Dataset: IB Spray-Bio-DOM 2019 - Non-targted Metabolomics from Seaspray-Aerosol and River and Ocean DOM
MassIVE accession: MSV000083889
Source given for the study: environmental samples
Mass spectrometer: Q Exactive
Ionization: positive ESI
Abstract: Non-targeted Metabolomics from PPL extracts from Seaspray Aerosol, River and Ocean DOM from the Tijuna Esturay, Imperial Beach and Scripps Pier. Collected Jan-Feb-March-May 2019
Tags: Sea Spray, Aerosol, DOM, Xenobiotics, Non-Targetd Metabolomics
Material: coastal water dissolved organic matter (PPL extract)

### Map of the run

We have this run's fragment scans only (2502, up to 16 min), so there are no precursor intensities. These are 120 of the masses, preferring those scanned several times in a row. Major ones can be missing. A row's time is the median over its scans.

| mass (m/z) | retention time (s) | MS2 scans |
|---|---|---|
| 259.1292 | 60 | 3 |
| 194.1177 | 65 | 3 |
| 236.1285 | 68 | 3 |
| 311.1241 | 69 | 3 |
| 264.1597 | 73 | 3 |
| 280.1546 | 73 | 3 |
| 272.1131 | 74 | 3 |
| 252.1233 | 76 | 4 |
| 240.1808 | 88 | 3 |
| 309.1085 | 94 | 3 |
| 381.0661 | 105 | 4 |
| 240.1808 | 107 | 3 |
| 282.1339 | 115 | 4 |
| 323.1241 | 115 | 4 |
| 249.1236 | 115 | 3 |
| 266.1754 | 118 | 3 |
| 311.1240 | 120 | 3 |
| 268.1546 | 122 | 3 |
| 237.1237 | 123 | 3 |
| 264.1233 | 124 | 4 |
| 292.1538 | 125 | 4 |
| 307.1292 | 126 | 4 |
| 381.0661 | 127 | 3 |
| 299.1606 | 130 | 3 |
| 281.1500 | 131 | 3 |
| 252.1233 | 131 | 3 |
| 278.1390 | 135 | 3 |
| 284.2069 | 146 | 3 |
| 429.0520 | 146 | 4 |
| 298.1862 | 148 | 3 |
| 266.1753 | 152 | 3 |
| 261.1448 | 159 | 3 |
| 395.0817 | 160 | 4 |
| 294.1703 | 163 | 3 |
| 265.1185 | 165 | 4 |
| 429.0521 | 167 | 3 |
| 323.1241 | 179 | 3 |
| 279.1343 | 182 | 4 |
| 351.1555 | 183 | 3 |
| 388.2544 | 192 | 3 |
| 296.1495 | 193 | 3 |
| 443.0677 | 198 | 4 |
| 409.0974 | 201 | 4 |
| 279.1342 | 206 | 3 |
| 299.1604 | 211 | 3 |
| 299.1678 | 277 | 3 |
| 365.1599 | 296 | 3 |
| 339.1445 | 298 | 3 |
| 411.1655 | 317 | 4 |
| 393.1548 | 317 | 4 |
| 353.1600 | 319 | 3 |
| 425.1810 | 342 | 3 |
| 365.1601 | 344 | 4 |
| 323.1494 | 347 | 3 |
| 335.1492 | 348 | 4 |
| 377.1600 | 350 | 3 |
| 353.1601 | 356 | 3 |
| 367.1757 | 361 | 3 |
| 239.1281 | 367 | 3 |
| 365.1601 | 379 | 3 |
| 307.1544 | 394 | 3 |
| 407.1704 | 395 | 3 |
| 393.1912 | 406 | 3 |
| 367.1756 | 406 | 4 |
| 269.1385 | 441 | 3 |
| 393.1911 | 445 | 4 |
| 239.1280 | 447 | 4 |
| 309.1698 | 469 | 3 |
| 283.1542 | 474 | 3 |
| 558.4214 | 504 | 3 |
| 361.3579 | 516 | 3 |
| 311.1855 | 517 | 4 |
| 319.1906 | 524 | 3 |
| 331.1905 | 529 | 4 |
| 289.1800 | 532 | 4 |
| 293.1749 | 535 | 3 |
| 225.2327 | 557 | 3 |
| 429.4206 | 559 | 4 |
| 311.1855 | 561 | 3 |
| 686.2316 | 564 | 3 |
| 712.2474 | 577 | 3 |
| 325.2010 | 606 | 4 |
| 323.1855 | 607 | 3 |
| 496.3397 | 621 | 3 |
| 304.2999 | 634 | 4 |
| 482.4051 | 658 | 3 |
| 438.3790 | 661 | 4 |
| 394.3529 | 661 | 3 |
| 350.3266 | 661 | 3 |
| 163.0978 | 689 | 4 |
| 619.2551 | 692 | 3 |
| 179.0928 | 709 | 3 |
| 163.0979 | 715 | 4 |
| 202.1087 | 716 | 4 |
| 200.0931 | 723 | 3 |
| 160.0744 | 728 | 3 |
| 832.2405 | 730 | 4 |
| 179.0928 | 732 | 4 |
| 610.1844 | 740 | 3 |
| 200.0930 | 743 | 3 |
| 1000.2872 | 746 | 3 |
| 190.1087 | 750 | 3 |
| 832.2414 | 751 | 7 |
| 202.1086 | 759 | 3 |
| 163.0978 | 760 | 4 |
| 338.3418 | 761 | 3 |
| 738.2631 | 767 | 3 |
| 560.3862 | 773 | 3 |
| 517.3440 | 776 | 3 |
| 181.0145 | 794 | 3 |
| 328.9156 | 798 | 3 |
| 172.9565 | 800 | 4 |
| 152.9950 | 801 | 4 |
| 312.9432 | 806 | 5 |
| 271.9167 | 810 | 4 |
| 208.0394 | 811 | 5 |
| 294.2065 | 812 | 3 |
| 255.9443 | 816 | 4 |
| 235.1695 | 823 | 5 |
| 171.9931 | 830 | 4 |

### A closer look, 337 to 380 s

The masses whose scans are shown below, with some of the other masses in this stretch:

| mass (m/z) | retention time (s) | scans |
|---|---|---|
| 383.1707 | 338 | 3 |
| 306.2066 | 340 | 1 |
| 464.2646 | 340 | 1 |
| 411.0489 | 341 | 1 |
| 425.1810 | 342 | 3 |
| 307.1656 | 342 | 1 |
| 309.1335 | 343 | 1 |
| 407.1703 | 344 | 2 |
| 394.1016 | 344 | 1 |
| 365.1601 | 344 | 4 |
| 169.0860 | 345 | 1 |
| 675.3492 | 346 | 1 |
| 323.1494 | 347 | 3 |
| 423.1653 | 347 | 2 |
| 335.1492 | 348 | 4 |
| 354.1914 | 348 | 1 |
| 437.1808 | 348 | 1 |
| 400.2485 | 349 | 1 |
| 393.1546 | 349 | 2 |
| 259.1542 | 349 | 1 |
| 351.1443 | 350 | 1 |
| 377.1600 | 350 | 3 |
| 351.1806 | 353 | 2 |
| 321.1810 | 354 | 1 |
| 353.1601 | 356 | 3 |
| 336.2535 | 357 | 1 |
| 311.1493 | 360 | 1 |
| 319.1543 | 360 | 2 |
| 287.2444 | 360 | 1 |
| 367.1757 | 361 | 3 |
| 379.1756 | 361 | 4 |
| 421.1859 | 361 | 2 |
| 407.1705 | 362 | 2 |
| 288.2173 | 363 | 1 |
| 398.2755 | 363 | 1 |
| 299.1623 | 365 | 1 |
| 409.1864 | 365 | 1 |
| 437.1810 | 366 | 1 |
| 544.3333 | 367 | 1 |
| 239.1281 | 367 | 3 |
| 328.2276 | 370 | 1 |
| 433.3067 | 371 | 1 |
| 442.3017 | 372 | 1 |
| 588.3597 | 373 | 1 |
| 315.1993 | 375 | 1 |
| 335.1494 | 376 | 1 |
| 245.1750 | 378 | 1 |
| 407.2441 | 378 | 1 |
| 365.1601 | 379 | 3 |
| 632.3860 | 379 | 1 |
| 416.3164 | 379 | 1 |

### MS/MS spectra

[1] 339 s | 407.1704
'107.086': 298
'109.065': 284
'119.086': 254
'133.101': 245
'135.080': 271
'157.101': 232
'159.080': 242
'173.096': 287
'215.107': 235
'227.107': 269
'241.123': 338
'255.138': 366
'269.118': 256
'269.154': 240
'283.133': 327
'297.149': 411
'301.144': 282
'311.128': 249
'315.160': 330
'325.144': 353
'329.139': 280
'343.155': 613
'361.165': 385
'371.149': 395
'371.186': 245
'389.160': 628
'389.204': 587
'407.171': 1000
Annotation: Ion C21H27O8+, likely [M+H]+ of C21H26O8; structure open. Estimated probability 0.85.
Assigned peaks: 107.086 C8H11+ | 109.065 C7H9O+ | 119.086 C9H11+ | 133.101 C10H13+ | 135.080 C9H11O+ | 157.101 C12H13+ | 159.080 C11H11O+ | 173.096 C12H13O+ | 215.107 C14H15O2+ | 227.107 C15H15O2+ | 241.123 C16H17O2+ | 255.138 C17H19O2+ | 269.118 C17H17O3+ | 269.154 C18H21O2+ | 283.133 C18H19O3+ | 297.149 C19H21O3+ | 301.144 C18H21O4+ | 311.128 C19H19O4+ | 315.160 C19H23O4+ | 325.144 C20H21O4+ | 329.139 C19H21O5+ | 343.155 C20H23O5+ | 361.165 C20H25O6+ | 371.149 C21H23O6+ | 389.160 C21H25O7+ | 407.171 precursor

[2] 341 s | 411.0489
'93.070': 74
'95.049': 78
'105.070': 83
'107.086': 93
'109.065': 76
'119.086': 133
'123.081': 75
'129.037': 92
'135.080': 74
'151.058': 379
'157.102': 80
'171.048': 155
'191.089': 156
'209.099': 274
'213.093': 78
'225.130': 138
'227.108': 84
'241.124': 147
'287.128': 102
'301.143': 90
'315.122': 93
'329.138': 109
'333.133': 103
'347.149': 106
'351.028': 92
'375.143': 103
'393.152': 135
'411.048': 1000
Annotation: Mass differences fit C2H4O2 to 351.028. Fragments with one fitting formula: 157.102 C12H13+, 135.080 C9H11O+, 123.081 C8H11O+, 119.086 C9H11+, 109.065 C7H9O+, 107.086 C8H11+, 105.070 C8H9+, 95.049 C6H7O+, 93.070 C7H9+. Formula candidates: C16H20BrN4O2S+ 0.17.

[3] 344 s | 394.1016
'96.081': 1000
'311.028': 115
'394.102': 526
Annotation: Fragments with one fitting formula: 96.081 C6H10N+. Formula candidates: C20H19ClF2NO3+ 0.42; C19H19F2NO4P+ 0.23; C13H21N3O9P+ 0.13.

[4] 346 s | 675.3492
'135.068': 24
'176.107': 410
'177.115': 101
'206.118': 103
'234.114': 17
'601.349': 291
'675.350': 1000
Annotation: Mass differences fit C2H2O3 to 601.349. Formula candidates: C35H51N2O11+ 0.30.

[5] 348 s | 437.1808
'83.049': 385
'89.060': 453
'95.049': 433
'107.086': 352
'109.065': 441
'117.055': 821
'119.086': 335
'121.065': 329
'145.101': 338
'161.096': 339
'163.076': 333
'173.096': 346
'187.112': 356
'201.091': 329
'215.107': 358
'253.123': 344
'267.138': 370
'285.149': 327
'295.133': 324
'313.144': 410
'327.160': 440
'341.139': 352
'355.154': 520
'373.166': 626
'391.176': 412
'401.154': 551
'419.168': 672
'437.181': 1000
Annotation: Ion C22H29O9+, likely [M+H]+ of C22H28O9; structure open. Estimated probability 0.84. Class: Prenol lipids.
Assigned peaks: 83.049 C5H7O+ | 89.060 C4H9O2+ | 95.049 C6H7O+ | 107.086 C8H11+ | 109.065 C7H9O+ | 117.055 C5H9O3+ | 119.086 C9H11+ | 121.065 C8H9O+ | 145.101 C11H13+ | 161.096 C11H13O+ | 163.076 C10H11O2+ | 173.096 C12H13O+ | 187.112 C13H15O+ | 201.091 C13H13O2+ | 215.107 C14H15O2+ | 253.123 C17H17O2+ | 267.138 C18H19O2+ | 285.149 C18H21O3+ | 295.133 C19H19O3+ | 313.144 C19H21O4+ | 327.160 C20H23O4+ | 341.139 C20H21O5+ | 355.154 C21H23O5+ | 373.166 C21H25O6+ | 391.176 C21H27O7+ | 437.181 precursor

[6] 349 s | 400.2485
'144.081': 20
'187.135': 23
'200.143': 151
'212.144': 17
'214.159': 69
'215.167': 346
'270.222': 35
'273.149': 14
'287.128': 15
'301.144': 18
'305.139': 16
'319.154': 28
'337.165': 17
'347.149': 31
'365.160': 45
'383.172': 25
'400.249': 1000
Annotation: Best ion formula, uncertain: C24H34NO4+. Estimated probability 0.90.
Assigned peaks: 144.081 C10H10N+ | 200.143 C14H18N+ | 212.144 C15H18N+ | 214.159 C15H20N+ | 215.167 C15H21N+• | 270.222 C19H28N+ | 273.149 C17H21O3+ | 287.128 C17H19O4+ | 301.144 C18H21O4+ | 400.249 precursor

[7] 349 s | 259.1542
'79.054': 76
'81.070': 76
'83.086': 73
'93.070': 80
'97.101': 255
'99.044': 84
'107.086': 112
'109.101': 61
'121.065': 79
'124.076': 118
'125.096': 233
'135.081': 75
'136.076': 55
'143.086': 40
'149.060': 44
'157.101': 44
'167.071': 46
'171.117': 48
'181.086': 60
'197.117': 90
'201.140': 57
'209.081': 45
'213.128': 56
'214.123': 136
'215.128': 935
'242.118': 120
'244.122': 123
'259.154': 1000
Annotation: Ion C13H23O5+, likely [M+H]+ of C13H22O5; structure open. This scan alone may not settle the call. Estimated probability 0.75.
Assigned peaks: 79.054 C6H7+ | 81.070 C6H9+ | 83.086 C6H11+ | 93.070 C7H9+ | 97.101 C7H13+ | 99.044 C5H7O2+ | 107.086 C8H11+ | 109.101 C8H13+ | 121.065 C8H9O+ | 125.096 C8H13O+ | 135.081 C9H11O+ | 143.086 C11H11+ | 157.101 C12H13+ | 181.086 C10H13O3+ | 197.117 C11H17O3+ | 215.128 C11H19O4+ | 259.154 precursor
Possible structures (probability): 1,4,7-trioxacyclohexadecane-8,16-dione, O=C1CCCCCCCC(=O)OCCOCCO1 as [M+H]+ (0.44) | 9-[2-(2-hydroxyethoxy)ethoxy]-9-oxononanoic acid, O=C(O)CCCCCCCC(=O)OCCOCCO as [M+H-H2O]+ (0.04) | bis(2-hydroxyethyl) nonanedioate, O=C(CCCCCCCC(=O)OCCO)OCCO as [M+H-H2O]+ (0.03) | none of these (0.49)

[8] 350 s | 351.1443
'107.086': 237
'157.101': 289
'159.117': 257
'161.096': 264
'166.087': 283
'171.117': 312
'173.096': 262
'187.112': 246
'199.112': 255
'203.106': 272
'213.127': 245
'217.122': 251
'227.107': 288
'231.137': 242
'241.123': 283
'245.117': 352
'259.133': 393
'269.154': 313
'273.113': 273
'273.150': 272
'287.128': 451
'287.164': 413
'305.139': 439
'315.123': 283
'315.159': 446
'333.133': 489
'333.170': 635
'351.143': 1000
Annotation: Ion C18H23O7+, likely [M+H]+ of C18H22O7; structure open. Estimated probability 0.88.
Assigned peaks: 107.086 C8H11+ | 157.101 C12H13+ | 159.117 C12H15+ | 161.096 C11H13O+ | 171.117 C13H15+ | 173.096 C12H13O+ | 187.112 C13H15O+ | 199.112 C14H15O+ | 203.106 C13H15O2+ | 213.127 C15H17O+ | 217.122 C14H17O2+ | 227.107 C15H15O2+ | 241.123 C16H17O2+ | 245.117 C15H17O3+ | 259.133 C16H19O3+ | 273.113 C16H17O4+ | 287.128 C17H19O4+ | 305.139 C17H21O5+ | 315.123 C18H19O5+ | 333.133 C18H21O6+ | 351.143 precursor

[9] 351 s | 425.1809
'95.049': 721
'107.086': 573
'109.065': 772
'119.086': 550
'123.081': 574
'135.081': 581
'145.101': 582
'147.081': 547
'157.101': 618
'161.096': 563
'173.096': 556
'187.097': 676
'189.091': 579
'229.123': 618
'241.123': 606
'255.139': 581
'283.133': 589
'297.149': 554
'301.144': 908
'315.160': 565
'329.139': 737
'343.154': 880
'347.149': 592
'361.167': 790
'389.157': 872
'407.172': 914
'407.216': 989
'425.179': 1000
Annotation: Ion C21H29O9+, likely [M+H]+ of C21H28O9; structure open. Estimated probability 0.92. Class: Prenol lipids.
Assigned peaks: 95.049 C6H7O+ | 107.086 C8H11+ | 109.065 C7H9O+ | 119.086 C9H11+ | 123.081 C8H11O+ | 135.081 C9H11O+ | 145.101 C11H13+ | 147.081 C10H11O+ | 157.101 C12H13+ | 161.096 C11H13O+ | 173.096 C12H13O+ | 187.097 C9H15O4+ | 189.091 C12H13O2+ | 229.123 C15H17O2+ | 241.123 C16H17O2+ | 255.139 C17H19O2+ | 283.133 C18H19O3+ | 297.149 C19H21O3+ | 301.144 C18H21O4+ | 315.160 C19H23O4+ | 329.139 C19H21O5+ | 343.154 C20H23O5+ | 347.149 C19H23O6+ | 425.179 precursor

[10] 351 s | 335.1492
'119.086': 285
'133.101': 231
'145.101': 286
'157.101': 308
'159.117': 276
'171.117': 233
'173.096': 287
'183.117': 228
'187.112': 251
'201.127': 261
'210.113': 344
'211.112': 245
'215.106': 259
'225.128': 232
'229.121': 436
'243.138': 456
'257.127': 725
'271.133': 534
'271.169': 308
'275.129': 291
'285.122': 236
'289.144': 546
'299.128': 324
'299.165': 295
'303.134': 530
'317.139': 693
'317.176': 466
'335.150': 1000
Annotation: Ion C18H23O6+, likely [M+H]+ of C18H22O6; structure open. Estimated probability 0.73.
Assigned peaks: 119.086 C9H11+ | 133.101 C10H13+ | 145.101 C11H13+ | 157.101 C12H13+ | 159.117 C12H15+ | 171.117 C13H15+ | 173.096 C12H13O+ | 183.117 C14H15+ | 187.112 C13H15O+ | 201.127 C14H17O+ | 211.112 C15H15O+ | 215.106 C14H15O2+ | 225.128 C16H17O+ | 243.138 C16H19O2+ | 271.133 C17H19O3+ | 275.129 C16H19O4+ | 289.144 C17H21O4+ | 299.128 C18H19O4+ | 317.139 C18H21O5+ | 335.150 precursor

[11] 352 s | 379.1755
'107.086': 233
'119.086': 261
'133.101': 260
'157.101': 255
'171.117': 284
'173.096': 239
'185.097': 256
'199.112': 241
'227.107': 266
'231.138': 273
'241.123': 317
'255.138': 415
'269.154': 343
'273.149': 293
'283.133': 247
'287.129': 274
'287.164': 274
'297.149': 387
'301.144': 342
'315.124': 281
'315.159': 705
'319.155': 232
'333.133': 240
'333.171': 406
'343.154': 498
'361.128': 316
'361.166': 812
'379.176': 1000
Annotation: Ion C20H27O7+, likely [M+H]+ of C20H26O7; structure open. Estimated probability 0.93.
Assigned peaks: 107.086 C8H11+ | 119.086 C9H11+ | 133.101 C10H13+ | 157.101 C12H13+ | 171.117 C13H15+ | 173.096 C12H13O+ | 185.097 C13H13O+ | 199.112 C14H15O+ | 227.107 C15H15O2+ | 231.138 C15H19O2+ | 241.123 C16H17O2+ | 255.138 C17H19O2+ | 269.154 C18H21O2+ | 273.149 C17H21O3+ | 283.133 C18H19O3+ | 287.129 C17H19O4+ | 287.164 C18H23O3+ | 297.149 C19H21O3+ | 301.144 C18H21O4+ | 315.124 C18H19O5+ | 315.159 C19H23O4+ | 333.133 C18H21O6+ | 333.171 C19H25O5+ | 343.154 C20H23O5+ | 379.176 precursor

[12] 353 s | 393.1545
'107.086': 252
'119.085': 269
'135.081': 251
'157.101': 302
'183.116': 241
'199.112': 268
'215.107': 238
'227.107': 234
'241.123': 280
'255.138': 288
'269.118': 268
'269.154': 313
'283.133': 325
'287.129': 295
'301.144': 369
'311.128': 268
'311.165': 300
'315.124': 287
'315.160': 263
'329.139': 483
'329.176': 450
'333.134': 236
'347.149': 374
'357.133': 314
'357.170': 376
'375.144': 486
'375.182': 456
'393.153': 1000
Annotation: Ion C20H25O8+, likely [M+H]+ of C20H24O8; structure open. Estimated probability 0.89.
Assigned peaks: 107.086 C8H11+ | 119.085 C9H11+ | 135.081 C9H11O+ | 157.101 C12H13+ | 183.116 C14H15+ | 199.112 C14H15O+ | 215.107 C14H15O2+ | 227.107 C15H15O2+ | 241.123 C16H17O2+ | 255.138 C17H19O2+ | 269.118 C17H17O3+ | 269.154 C18H21O2+ | 283.133 C18H19O3+ | 287.129 C17H19O4+ | 301.144 C18H21O4+ | 311.128 C19H19O4+ | 315.124 C18H19O5+ | 315.160 C19H23O4+ | 329.139 C19H21O5+ | 333.134 C18H21O6+ | 347.149 C19H23O6+ | 357.133 C20H21O6+ | 375.144 C20H23O7+ | 393.153 precursor

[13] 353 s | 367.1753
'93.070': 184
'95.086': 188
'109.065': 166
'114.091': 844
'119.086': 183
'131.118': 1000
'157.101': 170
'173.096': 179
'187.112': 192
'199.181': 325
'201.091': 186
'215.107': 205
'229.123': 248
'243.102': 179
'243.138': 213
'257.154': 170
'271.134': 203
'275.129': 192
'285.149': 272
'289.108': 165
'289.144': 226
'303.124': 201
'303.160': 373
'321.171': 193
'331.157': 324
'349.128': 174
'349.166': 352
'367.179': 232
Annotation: Ion C19H27O7+, likely [M+H]+ of C19H26O7; structure open. Estimated probability 0.72.
Assigned peaks: 93.070 C7H9+ | 95.086 C7H11+ | 109.065 C7H9O+ | 119.086 C9H11+ | 157.101 C12H13+ | 173.096 C12H13O+ | 187.112 C13H15O+ | 201.091 C13H13O2+ | 215.107 C14H15O2+ | 229.123 C15H17O2+ | 243.138 C16H19O2+ | 257.154 C17H21O2+ | 271.134 C17H19O3+ | 285.149 C18H21O3+ | 289.108 C16H17O5+ | 289.144 C17H21O4+ | 303.124 C17H19O5+ | 303.160 C18H23O4+ | 321.171 C18H25O5+ | 367.179 precursor

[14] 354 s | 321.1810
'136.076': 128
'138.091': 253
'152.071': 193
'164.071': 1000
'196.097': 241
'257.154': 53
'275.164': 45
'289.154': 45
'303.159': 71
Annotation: Best ion formula, uncertain: C17H25N2O4+. Estimated probability 0.60.
Assigned peaks: 136.076 C8H10NO+ | 138.091 C8H12NO+ | 152.071 C8H10NO2+ | 164.071 C9H10NO2+ | 196.097 C10H14NO3+ | 289.154 C16H21N2O3+

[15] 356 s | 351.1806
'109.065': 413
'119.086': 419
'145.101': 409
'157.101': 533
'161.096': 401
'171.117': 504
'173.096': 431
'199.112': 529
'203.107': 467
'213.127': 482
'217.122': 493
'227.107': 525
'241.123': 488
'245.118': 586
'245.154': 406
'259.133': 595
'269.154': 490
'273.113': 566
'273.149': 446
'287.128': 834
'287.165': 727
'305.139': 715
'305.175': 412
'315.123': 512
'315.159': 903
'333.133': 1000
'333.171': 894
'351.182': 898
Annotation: Ion C19H27O6+, likely [M+H]+ of C19H26O6; structure open. Estimated probability 0.90.
Assigned peaks: 109.065 C7H9O+ | 119.086 C9H11+ | 145.101 C11H13+ | 157.101 C12H13+ | 161.096 C11H13O+ | 171.117 C13H15+ | 173.096 C12H13O+ | 199.112 C14H15O+ | 203.107 C13H15O2+ | 213.127 C15H17O+ | 217.122 C14H17O2+ | 241.123 C16H17O2+ | 245.118 C15H17O3+ | 245.154 C16H21O2+ | 259.133 C16H19O3+ | 269.154 C18H21O2+ | 273.113 C16H17O4+ | 273.149 C17H21O3+ | 287.128 C17H19O4+ | 287.165 C18H23O3+ | 305.139 C17H21O5+ | 305.175 C18H25O4+ | 315.159 C19H23O4+ | 333.171 C19H25O5+ | 351.182 precursor

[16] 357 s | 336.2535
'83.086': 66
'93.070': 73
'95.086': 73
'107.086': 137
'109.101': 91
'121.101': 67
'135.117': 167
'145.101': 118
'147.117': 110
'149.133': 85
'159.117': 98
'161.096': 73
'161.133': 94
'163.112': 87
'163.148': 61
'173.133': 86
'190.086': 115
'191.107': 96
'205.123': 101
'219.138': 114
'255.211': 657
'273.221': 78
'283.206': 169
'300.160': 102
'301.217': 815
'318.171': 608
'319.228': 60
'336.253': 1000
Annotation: Ion C20H34NO3+, likely [M+NH4]+ of C20H30O3; structure open. Estimated probability 0.82.
Assigned peaks: 83.086 C6H11+ | 93.070 C7H9+ | 95.086 C7H11+ | 107.086 C8H11+ | 109.101 C8H13+ | 121.101 C9H13+ | 135.117 C10H15+ | 145.101 C11H13+ | 147.117 C11H15+ | 149.133 C11H17+ | 159.117 C12H15+ | 161.096 C11H13O+ | 161.133 C12H17+ | 163.112 C11H15O+ | 163.148 C12H19+ | 173.133 C13H17+ | 191.107 C12H15O2+ | 205.123 C13H17O2+ | 219.138 C14H19O2+ | 255.211 C19H27+ | 273.221 C19H29O+ | 283.206 C20H27O+ | 301.217 C20H29O2+ | 319.228 C20H31O3+ | 336.253 precursor

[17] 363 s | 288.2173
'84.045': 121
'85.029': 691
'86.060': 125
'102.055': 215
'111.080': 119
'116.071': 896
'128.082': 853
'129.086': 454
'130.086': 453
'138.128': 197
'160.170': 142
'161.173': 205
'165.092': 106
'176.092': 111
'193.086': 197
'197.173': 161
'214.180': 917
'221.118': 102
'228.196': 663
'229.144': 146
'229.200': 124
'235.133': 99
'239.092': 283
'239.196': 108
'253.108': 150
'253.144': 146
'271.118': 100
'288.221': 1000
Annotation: Mass differences fit C3H9N to 229.144, C2H4O2 to 228.196. Fragments with one fitting formula: 160.170 C9H22NO+, 138.128 C9H16N+, 130.086 C6H12NO2+, 116.071 C5H10NO2+, 111.080 C7H11O+, 102.055 C4H8NO2+, 86.060 C4H8NO+, 85.029 C4H5O2+, 84.045 C4H6NO+.

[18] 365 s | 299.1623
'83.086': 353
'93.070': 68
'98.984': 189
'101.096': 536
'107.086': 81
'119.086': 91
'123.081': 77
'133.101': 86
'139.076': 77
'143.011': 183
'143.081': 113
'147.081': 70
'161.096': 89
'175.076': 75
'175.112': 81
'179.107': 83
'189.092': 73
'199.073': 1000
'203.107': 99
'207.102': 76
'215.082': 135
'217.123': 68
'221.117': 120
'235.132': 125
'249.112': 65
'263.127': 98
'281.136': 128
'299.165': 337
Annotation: Tentatively Bis(2-butoxyethyl) hydrogen phosphate, CCCCOCCOP(=O)(O)OCCOCCCC (C12H27O6P, [M+H]+). Estimated probability 0.60. Class: Organic phosphoric acids and derivatives.
Assigned peaks: 83.086 C6H11+ | 93.070 C7H9+ | 98.984 H4O4P+ | 101.096 C6H13O+ | 107.086 C8H11+ | 119.086 C9H11+ | 123.081 C8H11O+ | 133.101 C10H13+ | 139.076 C8H11O2+ | 143.011 C2H8O5P+ | 147.081 C10H11O+ | 161.096 C11H13O+ | 179.107 C11H15O2+ | 199.073 C6H16O5P+ | 215.082 C10H16O3P+ | 299.165 precursor
Possible structures for C12H27O6P [M+H]+ (probability): Bis(2-butoxyethyl) hydrogen phosphate, CCCCOCCOP(=O)(O)OCCOCCCC (0.60) | none of these (0.40)

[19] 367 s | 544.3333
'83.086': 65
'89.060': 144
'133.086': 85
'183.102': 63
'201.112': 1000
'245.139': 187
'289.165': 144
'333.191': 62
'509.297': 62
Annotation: Tentatively O=C(CCCCCCC(=O)OCCOCCOCCOCCO)OCCOCCOCCOCCO (C24H46O12, [M+NH4]+). Estimated probability 0.62.
Assigned peaks: 83.086 C6H11+ | 89.060 C4H9O2+ | 133.086 C6H13O3+ | 183.102 C10H15O3+ | 201.112 C10H17O4+ | 245.139 C12H21O5+ | 289.165 C14H25O6+ | 509.297 C24H45O11+
Possible structures for C24H46O12 [M+NH4]+ (probability): O=C(CCCCCCC(=O)OCCOCCOCCOCCO)OCCOCCOCCOCCO (0.62) | none of these (0.38)

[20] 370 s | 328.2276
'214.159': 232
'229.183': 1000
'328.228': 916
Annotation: Best ion formula, uncertain: C21H30NO2+. Estimated probability 0.80.
Assigned peaks: 214.159 C15H20N+ | 229.183 C16H23N+• | 328.228 precursor

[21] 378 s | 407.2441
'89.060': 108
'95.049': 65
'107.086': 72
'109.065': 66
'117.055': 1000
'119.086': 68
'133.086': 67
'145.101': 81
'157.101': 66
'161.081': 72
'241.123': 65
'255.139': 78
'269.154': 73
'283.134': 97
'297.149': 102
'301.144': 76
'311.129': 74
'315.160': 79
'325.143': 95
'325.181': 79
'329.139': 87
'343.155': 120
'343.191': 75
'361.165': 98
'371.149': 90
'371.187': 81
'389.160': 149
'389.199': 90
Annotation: Fragments with one fitting formula: 161.081 C7H13O4+, 157.101 C12H13+, 145.101 C11H13+, 133.086 C6H13O3+, 119.086 C9H11+, 117.055 C5H9O3+, 109.065 C7H9O+, 107.086 C8H11+, 95.049 C6H7O+, 89.060 C4H9O2+.

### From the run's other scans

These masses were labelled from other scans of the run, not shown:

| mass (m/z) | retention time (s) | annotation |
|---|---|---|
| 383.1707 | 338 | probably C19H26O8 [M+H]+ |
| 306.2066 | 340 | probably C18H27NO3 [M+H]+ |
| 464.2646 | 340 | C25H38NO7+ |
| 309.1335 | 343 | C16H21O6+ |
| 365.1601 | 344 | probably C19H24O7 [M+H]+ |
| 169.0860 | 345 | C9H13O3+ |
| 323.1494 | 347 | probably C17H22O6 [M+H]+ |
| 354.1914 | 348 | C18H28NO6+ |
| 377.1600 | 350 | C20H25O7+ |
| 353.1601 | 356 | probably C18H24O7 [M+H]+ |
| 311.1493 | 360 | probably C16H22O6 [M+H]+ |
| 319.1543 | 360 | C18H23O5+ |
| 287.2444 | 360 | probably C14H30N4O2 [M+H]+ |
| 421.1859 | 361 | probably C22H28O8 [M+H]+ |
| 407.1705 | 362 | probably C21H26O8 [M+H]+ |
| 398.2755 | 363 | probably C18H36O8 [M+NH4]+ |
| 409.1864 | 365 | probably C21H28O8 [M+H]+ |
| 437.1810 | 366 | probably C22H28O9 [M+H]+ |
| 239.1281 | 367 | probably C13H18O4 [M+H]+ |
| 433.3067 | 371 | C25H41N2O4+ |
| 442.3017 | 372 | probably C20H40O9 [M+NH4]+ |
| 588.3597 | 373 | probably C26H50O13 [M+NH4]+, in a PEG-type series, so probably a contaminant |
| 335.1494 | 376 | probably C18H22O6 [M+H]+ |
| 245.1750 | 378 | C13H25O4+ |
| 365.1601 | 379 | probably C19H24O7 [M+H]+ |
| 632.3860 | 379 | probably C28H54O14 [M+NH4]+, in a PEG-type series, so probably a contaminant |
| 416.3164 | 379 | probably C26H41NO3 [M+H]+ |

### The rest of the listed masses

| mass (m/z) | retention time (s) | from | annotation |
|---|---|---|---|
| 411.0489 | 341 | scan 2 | not assigned |
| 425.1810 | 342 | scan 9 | probably C21H28O9 [M+H]+ |
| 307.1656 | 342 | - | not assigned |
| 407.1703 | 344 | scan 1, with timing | probably [M+H-H2O]+ of the molecule that gives 425.1810 (C21H28O9) |
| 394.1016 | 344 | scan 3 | not assigned |
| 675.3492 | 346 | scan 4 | not assigned |
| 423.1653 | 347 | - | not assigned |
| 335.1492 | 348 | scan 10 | probably C18H22O6 [M+H]+ |
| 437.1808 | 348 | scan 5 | probably C22H28O9 [M+H]+ |
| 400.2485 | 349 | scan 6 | tentatively C24H34NO4+ |
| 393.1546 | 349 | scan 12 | probably C20H24O8 [M+H]+ |
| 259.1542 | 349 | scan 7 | probably C13H22O5 [M+H]+ |
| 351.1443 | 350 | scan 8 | probably C18H22O7 [M+H]+ |
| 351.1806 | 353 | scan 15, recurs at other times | probably C19H26O6 [M+H]+ (perhaps background, or a peak's tail) |
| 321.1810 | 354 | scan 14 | tentatively C17H25N2O4+ |
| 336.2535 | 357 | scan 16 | probably C20H30O3 [M+NH4]+ |
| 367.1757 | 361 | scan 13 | probably C19H26O7 [M+H]+ |
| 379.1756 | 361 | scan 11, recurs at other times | probably C20H26O7 [M+H]+ (perhaps background, or a peak's tail) |
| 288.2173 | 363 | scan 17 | not assigned |
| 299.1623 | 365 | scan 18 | tentatively Bis(2-butoxyethyl) hydrogen phosphate, C12H27O6P [M+H]+, usually a lab contaminant |
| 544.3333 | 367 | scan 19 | tentatively O=C(CCCCCCC(=O)OCCOCCOCCOCCO)OCCOCCOCCOCCO, C24H46O12 [M+NH4]+, usually a lab contaminant |
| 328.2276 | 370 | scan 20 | tentatively C21H30NO2+ |
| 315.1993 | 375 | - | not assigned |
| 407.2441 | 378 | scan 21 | not assigned |

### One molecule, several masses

- At 342 s, 2 masses probably come from one molecule, C21H28O9: 425.1810 [M+H]+ and 407.1703 [M+H-H2O]+.